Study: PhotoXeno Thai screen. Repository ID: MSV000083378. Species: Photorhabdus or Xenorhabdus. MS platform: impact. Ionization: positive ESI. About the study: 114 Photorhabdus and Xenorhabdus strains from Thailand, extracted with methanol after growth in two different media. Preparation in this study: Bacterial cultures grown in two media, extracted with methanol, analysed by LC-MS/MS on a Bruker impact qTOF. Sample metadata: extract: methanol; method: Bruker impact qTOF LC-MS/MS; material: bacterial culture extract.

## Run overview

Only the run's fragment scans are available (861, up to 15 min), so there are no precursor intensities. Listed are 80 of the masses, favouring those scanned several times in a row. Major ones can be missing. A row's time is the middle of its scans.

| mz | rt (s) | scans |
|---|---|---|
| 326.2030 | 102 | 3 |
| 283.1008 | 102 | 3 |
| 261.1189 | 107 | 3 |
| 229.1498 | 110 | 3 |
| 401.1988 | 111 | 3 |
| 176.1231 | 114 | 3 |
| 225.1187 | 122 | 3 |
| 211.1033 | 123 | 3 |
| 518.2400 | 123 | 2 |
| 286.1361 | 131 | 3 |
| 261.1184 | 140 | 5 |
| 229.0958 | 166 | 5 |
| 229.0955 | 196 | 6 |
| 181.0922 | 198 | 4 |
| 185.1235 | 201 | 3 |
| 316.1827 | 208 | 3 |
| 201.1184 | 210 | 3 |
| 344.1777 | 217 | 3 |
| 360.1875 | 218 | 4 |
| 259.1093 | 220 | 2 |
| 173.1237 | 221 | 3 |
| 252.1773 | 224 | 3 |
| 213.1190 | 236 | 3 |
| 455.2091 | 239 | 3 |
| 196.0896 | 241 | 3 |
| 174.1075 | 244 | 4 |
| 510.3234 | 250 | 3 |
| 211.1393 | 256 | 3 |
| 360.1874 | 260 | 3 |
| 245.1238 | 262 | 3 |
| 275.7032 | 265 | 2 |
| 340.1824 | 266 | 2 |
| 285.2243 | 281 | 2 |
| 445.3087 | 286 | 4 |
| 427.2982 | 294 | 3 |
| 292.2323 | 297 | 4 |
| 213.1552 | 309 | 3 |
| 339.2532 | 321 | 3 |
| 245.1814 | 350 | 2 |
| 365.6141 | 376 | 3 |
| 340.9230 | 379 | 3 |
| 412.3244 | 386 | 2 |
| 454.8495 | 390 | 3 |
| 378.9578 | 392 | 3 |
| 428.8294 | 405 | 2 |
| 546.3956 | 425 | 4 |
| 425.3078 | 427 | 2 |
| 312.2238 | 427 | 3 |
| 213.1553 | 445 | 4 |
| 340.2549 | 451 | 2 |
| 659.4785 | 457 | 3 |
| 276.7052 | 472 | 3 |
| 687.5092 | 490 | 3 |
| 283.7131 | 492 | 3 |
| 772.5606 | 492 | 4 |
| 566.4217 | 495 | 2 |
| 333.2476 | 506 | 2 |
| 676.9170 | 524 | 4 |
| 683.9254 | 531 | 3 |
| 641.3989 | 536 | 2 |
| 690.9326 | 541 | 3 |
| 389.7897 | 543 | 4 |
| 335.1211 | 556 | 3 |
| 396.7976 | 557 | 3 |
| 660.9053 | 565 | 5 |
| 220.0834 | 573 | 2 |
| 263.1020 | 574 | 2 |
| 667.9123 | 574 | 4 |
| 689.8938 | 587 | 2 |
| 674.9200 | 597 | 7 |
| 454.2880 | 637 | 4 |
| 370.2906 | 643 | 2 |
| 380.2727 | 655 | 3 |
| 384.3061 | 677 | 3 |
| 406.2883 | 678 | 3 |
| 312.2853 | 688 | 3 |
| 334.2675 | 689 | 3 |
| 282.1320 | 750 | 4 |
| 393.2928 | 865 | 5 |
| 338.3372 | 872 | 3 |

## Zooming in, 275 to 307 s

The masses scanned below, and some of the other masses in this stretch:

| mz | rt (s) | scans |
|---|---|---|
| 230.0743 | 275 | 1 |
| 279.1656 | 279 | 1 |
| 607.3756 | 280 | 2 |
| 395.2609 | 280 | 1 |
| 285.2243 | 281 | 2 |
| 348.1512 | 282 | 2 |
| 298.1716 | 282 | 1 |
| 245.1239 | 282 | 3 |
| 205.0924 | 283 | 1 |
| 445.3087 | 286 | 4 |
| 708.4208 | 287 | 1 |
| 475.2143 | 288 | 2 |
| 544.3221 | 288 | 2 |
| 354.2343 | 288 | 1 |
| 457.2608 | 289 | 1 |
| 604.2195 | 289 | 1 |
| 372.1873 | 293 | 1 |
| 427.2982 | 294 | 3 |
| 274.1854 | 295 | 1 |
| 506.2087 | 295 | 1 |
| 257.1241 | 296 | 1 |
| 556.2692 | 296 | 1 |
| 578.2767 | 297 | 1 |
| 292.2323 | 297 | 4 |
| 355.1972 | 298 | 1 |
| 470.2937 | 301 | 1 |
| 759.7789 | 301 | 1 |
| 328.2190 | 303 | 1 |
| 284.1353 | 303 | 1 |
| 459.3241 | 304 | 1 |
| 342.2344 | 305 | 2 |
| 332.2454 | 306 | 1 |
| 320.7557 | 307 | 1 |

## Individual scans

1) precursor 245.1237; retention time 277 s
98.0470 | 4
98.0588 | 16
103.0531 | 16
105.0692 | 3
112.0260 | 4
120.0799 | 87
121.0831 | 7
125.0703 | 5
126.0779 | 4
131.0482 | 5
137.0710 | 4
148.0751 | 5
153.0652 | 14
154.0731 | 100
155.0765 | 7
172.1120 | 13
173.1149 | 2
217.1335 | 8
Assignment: Likely cyclo(L-Phe-D-Pro), O=C1NC(Cc2ccccc2)C(=O)N2CCCC12 or a close isomer (C14H16N2O2, [M+H]+). Class: Carboxylic acids and derivatives.
Assigned peaks:
98.0588 C5H8NO+
103.0531 C8H7+
120.0799 C8H10N+
125.0703 C6H9N2O+
131.0482 C9H7O+
137.0710 C7H9N2O+
148.0751 C9H10NO+ (loss of C5H7NO)
153.0652 C7H9N2O2+ (loss of C7H8)
172.1120 C12H14N+ (loss of C2H3NO2)
217.1335 C13H17N2O+ (loss of CO)

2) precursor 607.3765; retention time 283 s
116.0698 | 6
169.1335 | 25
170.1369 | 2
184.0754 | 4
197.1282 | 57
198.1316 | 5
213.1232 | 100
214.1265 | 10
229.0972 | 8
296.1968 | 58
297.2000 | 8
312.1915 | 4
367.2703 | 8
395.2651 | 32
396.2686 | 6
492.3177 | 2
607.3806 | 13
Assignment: Tentatively CC(C)C(NC(=O)C1CCCN1)C(=O)NC(C(=O)NC(C(=O)N1CCCC1C(=O)N1CCCC1C(=O)O)C(C)C)C(C)C or a related isomer (C30H50N6O7, [M+H]+). Class: Polypeptides.
Assigned peaks:
116.0698 C5H10NO2+
169.1335 C9H17N2O+
197.1282 C10H17N2O2+
213.1232 C10H17N2O3+
607.3806 C30H51N6O7+ (precursor)

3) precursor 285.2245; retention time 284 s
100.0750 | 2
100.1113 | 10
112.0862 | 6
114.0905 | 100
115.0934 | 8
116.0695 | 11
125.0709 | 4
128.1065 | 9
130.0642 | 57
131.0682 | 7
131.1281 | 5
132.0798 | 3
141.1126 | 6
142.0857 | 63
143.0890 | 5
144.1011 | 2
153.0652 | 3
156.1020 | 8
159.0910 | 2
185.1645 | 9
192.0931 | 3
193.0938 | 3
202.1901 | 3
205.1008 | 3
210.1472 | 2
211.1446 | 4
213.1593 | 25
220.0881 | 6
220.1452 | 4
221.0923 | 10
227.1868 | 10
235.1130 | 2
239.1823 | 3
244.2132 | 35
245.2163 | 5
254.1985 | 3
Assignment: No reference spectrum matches. No formula scored well. Fragments with one fitting formula: 131.1281 C5H15N4+, 116.0695 C5H10NO2+, 100.1113 C6H14N+.

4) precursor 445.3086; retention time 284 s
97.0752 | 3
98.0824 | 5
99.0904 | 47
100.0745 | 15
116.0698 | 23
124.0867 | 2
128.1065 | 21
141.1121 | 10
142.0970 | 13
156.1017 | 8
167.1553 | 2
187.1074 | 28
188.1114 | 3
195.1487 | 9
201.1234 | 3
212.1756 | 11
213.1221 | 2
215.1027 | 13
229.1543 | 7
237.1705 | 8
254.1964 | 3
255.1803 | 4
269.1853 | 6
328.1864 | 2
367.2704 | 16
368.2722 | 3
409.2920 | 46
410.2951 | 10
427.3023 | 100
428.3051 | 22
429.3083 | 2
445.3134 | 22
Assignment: Tentative composition C20H41N6O5+. Another ion of the same compound would help confirm this.
Assigned peaks:
99.0904 C5H11N2+
100.0745 C5H10NO+
116.0698 C5H10NO2+
128.1065 C7H14NO+
141.1121 C6H13N4+
142.0970 C6H12N3O+
156.1017 C8H14NO2+
187.1074 C8H15N2O3+
195.1487 C11H19N2O+
212.1756 C11H22N3O+
229.1543 C11H21N2O3+
255.1803 C12H23N4O2+
367.2704 C19H35N4O3+ (loss of CH6N2O2)
409.2920 C20H37N6O3+ (loss of 2 H2O)
427.3023 C20H39N6O4+ (loss of H2O)
445.3134 C20H41N6O5+ (precursor)

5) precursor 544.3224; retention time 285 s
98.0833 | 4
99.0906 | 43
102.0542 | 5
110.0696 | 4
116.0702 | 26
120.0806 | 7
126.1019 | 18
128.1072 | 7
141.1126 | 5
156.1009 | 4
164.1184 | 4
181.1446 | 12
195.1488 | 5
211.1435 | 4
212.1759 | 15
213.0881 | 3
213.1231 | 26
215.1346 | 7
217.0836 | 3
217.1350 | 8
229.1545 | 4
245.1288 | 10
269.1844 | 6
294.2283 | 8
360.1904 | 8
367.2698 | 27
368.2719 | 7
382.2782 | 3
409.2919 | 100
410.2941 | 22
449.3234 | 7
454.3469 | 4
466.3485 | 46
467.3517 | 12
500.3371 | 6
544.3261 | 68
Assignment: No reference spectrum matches. No formula scored well. Fragments with one fitting formula: 116.0702 C5H10NO2+, 102.0542 C4H8NO2+, 99.0906 C5H11N2+.

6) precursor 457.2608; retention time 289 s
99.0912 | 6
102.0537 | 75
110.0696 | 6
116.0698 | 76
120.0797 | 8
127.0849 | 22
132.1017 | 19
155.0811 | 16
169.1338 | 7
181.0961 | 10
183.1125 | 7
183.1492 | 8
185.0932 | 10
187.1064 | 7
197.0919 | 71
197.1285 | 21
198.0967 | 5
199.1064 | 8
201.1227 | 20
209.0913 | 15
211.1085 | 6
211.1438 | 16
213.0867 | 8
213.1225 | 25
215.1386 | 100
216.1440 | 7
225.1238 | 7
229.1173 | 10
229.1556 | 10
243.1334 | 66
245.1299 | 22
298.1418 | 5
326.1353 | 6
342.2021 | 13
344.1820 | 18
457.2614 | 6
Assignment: C21H37N4O7+; most likely C21H36N4O7 as [M+H]+. No structure assigned. A better scan would help confirm this.
Assigned peaks:
99.0912 C5H11N2+
102.0537 C4H8NO2+
110.0696 C5H8N3+
116.0698 C5H10NO2+
120.0797 C8H10N+
127.0849 C6H11N2O+
132.1017 C6H14NO2+
155.0811 C7H11N2O2+
169.1338 C9H17N2O+
181.0961 C9H13N2O2+
183.1125 C9H15N2O2+
183.1492 C10H19N2O+
187.1064 C8H15N2O3+
197.0919 C9H13N2O3+
197.1285 C10H17N2O2+
199.1064 C9H15N2O3+
201.1227 C9H17N2O3+
209.0913 C10H13N2O3+
211.1438 C11H19N2O2+
213.0867 C9H13N2O4+
213.1225 C10H17N2O3+
215.1386 C10H19N2O3+
229.1173 C10H17N2O4+
243.1334 C11H19N2O4+
298.1418 C18H20NO3+
326.1353 C14H20N3O6+
342.2021 C16H28N3O5+
457.2614 C21H37N4O7+ (precursor)

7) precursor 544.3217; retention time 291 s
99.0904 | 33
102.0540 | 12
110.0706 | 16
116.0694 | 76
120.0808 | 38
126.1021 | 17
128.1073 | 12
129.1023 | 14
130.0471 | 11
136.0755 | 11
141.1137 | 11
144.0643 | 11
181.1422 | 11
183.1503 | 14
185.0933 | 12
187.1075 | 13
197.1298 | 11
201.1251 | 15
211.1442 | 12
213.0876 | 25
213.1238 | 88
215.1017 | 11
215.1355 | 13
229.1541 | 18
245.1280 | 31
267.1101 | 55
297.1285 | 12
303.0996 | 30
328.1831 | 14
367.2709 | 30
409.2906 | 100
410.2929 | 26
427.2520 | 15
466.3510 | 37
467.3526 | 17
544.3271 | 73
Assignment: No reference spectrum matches. No formula scored well. Fragments with one fitting formula: 116.0694 C5H10NO2+, 102.0540 C4H8NO2+, 99.0904 C5H11N2+.

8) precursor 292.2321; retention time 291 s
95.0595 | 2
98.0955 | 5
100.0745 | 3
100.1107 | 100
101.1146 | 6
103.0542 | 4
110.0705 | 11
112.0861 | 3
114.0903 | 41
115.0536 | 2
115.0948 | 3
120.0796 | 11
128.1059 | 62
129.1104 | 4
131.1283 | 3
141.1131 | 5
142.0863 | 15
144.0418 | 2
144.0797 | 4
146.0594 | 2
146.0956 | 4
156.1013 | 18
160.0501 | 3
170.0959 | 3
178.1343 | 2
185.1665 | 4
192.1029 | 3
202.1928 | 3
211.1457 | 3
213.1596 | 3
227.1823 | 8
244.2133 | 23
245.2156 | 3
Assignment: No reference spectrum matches. No formula scored well. Fragments with one fitting formula: 100.1107 C6H14N+.

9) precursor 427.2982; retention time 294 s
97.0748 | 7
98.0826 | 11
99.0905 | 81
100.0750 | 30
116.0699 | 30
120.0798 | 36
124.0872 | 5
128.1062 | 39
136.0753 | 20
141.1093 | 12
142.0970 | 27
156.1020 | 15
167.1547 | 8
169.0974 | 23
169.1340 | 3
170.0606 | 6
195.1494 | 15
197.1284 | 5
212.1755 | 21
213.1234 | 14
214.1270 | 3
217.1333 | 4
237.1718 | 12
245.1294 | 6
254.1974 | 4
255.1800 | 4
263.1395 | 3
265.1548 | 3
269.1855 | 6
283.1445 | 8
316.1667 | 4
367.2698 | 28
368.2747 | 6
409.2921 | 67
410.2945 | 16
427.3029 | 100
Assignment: Tentatively leupeptin, CC(=O)NC(CC(C)C)C(=O)NC(CC(C)C)C(=O)NC(C=O)CCCNC(=N)N or a related isomer (C20H38N6O4, [M+H]+). Class: Carboxylic acids and derivatives.
Possible structures for C20H38N6O4 [M+H]+ (probability):
leupeptin, CC(=O)NC(CC(C)C)C(=O)NC(CC(C)C)C(=O)NC(C=O)CCCNC(=N)N 0.15
CCC(C)C(NC(=O)C(CC(C)C)NC(C)=O)C(=O)NC1CCCN(C(=N)N)C1O 0.04
other 0.81
Assigned peaks:
97.0748 C5H9N2+
99.0905 C5H11N2+
100.0750 C5H10NO+
116.0699 C5H10NO2+
120.0798 C8H10N+
124.0872 C6H10N3+
128.1062 C7H14NO+
136.0753 C8H10NO+
142.0970 C6H12N3O+
156.1020 C8H14NO2+
167.1547 C10H19N2+
169.0974 C8H13N2O2+
169.1340 C9H17N2O+
170.0606 C11H8NO+
195.1494 C11H19N2O+
197.1284 C10H17N2O2+
212.1755 C11H22N3O+
213.1234 C10H17N2O3+
217.1333 C13H17N2O+
237.1718 C12H21N4O+
254.1974 C12H24N5O+
255.1800 C12H23N4O2+
367.2698 C19H35N4O3+ (loss of CH4N2O)
409.2921 C20H37N6O3+ (loss of H2O)
427.3029 C20H39N6O4+ (precursor)

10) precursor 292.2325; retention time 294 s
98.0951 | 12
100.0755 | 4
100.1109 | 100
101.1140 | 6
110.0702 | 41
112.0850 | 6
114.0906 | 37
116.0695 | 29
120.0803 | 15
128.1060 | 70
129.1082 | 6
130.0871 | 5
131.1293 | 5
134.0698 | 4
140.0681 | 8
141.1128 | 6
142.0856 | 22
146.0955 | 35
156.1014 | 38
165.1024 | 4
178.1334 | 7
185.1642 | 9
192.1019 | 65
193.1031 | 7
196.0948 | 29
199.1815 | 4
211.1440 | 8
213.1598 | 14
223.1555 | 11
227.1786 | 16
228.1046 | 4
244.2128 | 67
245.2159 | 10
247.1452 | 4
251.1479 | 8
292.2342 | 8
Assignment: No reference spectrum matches. No formula scored well. Fragments with one fitting formula: 131.1293 C5H15N4+, 100.1109 C6H14N+, 98.0951 C6H12N+.

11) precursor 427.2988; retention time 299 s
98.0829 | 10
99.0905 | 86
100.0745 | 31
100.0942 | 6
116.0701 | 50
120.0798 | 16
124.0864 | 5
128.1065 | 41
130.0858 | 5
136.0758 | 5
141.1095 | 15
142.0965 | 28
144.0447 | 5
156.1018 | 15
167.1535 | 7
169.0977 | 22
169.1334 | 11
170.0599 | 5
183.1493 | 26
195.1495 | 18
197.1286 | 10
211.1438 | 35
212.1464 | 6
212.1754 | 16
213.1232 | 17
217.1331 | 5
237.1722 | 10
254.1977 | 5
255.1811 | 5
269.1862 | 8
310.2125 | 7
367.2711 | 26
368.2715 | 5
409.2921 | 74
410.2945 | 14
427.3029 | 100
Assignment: Tentatively leupeptin, CC(=O)NC(CC(C)C)C(=O)NC(CC(C)C)C(=O)NC(C=O)CCCNC(=N)N or a related isomer (C20H38N6O4, [M+H]+). Class: Carboxylic acids and derivatives.
Assigned peaks:
99.0905 C5H11N2+
100.0745 C5H10NO+
116.0701 C5H10NO2+
120.0798 C8H10N+
124.0864 C6H10N3+
128.1065 C7H14NO+
130.0858 C6H12NO2+
136.0758 C8H10NO+
142.0965 C6H12N3O+
144.0447 C9H6NO+
156.1018 C8H14NO2+
167.1535 C10H19N2+
169.0977 C8H13N2O2+
169.1334 C9H17N2O+
170.0599 C11H8NO+
183.1493 C10H19N2O+
195.1495 C11H19N2O+
197.1286 C10H17N2O2+
211.1438 C11H19N2O2+
212.1754 C11H22N3O+
213.1232 C10H17N2O3+
217.1331 C13H17N2O+
237.1722 C12H21N4O+
254.1977 C12H24N5O+
310.2125 C16H28N3O3+
367.2711 C19H35N4O3+ (loss of CH4N2O)
409.2921 C20H37N6O3+ (loss of H2O)
427.3029 C20H39N6O4+ (precursor)

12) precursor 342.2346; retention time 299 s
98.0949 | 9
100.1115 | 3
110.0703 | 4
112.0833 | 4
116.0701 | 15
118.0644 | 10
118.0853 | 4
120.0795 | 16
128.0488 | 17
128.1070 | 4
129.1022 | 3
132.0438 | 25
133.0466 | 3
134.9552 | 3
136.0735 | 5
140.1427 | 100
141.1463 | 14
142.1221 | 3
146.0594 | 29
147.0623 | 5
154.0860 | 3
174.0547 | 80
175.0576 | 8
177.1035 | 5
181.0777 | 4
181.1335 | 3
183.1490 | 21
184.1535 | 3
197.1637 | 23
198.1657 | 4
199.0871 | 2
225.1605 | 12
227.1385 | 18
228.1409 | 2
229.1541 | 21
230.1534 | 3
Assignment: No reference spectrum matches. No formula scored well. Fragments with one fitting formula: 140.1427 C9H18N+, 116.0701 C5H10NO2+, 98.0949 C6H12N+.

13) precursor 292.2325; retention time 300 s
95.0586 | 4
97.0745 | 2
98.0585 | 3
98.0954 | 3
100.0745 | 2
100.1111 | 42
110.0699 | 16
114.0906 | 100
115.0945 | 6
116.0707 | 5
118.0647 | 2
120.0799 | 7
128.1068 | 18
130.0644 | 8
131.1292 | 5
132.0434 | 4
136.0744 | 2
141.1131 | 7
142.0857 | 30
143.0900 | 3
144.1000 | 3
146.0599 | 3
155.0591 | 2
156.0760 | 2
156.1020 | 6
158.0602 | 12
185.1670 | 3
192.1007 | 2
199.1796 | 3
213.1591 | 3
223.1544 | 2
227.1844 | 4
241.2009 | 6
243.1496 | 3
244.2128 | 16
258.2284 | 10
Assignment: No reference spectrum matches. No formula scored well. Fragments with one fitting formula: 100.1111 C6H14N+.

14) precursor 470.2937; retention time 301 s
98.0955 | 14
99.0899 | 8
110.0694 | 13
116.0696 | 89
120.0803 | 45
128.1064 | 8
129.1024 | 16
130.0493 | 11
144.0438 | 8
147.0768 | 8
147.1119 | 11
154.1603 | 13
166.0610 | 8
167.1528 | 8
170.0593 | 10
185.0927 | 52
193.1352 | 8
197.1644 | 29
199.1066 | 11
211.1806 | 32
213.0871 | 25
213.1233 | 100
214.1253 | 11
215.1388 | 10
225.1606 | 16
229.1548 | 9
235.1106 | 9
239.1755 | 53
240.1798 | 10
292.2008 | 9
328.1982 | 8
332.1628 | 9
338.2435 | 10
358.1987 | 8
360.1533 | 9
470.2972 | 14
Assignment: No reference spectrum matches. No formula scored well. Fragments with one fitting formula: 116.0696 C5H10NO2+, 99.0899 C5H11N2+, 98.0955 C6H12N+.

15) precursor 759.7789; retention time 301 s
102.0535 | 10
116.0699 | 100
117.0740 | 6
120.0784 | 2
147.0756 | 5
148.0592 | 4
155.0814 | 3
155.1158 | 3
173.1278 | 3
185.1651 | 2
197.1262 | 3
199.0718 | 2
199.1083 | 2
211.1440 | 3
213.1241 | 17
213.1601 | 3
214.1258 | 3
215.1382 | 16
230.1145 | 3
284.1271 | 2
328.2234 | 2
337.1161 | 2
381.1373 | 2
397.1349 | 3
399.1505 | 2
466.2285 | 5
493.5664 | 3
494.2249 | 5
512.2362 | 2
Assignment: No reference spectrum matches. No formula scored well. Fragments with one fitting formula: 116.0699 C5H10NO2+, 102.0535 C4H8NO2+.

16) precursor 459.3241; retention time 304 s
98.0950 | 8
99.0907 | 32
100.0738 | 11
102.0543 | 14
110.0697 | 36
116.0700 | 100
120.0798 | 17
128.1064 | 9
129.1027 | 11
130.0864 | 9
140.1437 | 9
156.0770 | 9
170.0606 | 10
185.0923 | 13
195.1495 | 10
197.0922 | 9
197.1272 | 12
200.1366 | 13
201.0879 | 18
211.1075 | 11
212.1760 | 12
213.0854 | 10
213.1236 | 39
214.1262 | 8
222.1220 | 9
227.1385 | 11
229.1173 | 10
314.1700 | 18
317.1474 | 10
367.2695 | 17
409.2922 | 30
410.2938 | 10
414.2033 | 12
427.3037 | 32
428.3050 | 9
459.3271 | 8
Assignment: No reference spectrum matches. No formula scored well. Fragments with one fitting formula: 140.1437 C9H18N+, 116.0700 C5H10NO2+, 102.0543 C4H8NO2+, 99.0907 C5H11N2+, 98.0950 C6H12N+.

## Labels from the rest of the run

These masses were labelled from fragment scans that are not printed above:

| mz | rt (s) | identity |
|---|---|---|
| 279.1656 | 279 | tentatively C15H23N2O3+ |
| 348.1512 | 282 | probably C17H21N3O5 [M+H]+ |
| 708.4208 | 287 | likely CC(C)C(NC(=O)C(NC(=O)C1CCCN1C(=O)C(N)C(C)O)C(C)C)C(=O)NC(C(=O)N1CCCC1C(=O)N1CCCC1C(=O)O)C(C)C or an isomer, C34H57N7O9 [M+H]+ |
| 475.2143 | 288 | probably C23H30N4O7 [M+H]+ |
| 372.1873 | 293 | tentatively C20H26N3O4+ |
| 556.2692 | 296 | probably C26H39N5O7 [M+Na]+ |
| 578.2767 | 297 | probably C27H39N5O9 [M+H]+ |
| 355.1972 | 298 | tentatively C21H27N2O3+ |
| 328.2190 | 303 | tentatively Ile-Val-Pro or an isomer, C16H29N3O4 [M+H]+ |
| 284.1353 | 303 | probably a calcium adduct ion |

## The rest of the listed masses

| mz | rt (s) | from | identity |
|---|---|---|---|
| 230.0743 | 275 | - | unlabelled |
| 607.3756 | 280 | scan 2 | tentatively CC(C)C(NC(=O)C1CCCN1)C(=O)NC(C(=O)NC(C(=O)N1CCCC1C(=O)N1CCCC1C(=O)O)C(C)C)C(C)C or an isomer, C30H50N6O7 [M+H]+ |
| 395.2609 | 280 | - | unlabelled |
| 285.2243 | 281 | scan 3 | unlabelled |
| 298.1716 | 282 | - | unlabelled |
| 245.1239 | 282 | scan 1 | likely cyclo(L-Phe-D-Pro) or an isomer, C14H16N2O2 [M+H]+ |
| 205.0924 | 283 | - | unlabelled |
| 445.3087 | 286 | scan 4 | tentatively C20H41N6O5+ |
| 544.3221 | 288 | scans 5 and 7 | unlabelled |
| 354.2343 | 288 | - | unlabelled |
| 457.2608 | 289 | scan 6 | probably C21H36N4O7 [M+H]+ |
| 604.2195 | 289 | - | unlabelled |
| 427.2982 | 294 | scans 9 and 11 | tentatively leupeptin or an isomer, C20H38N6O4 [M+H]+ |
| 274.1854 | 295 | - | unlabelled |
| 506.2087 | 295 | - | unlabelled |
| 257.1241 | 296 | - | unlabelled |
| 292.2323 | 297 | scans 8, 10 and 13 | unlabelled |
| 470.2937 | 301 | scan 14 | unlabelled |
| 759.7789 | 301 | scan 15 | unlabelled |
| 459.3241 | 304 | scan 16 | unlabelled |
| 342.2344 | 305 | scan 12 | unlabelled |
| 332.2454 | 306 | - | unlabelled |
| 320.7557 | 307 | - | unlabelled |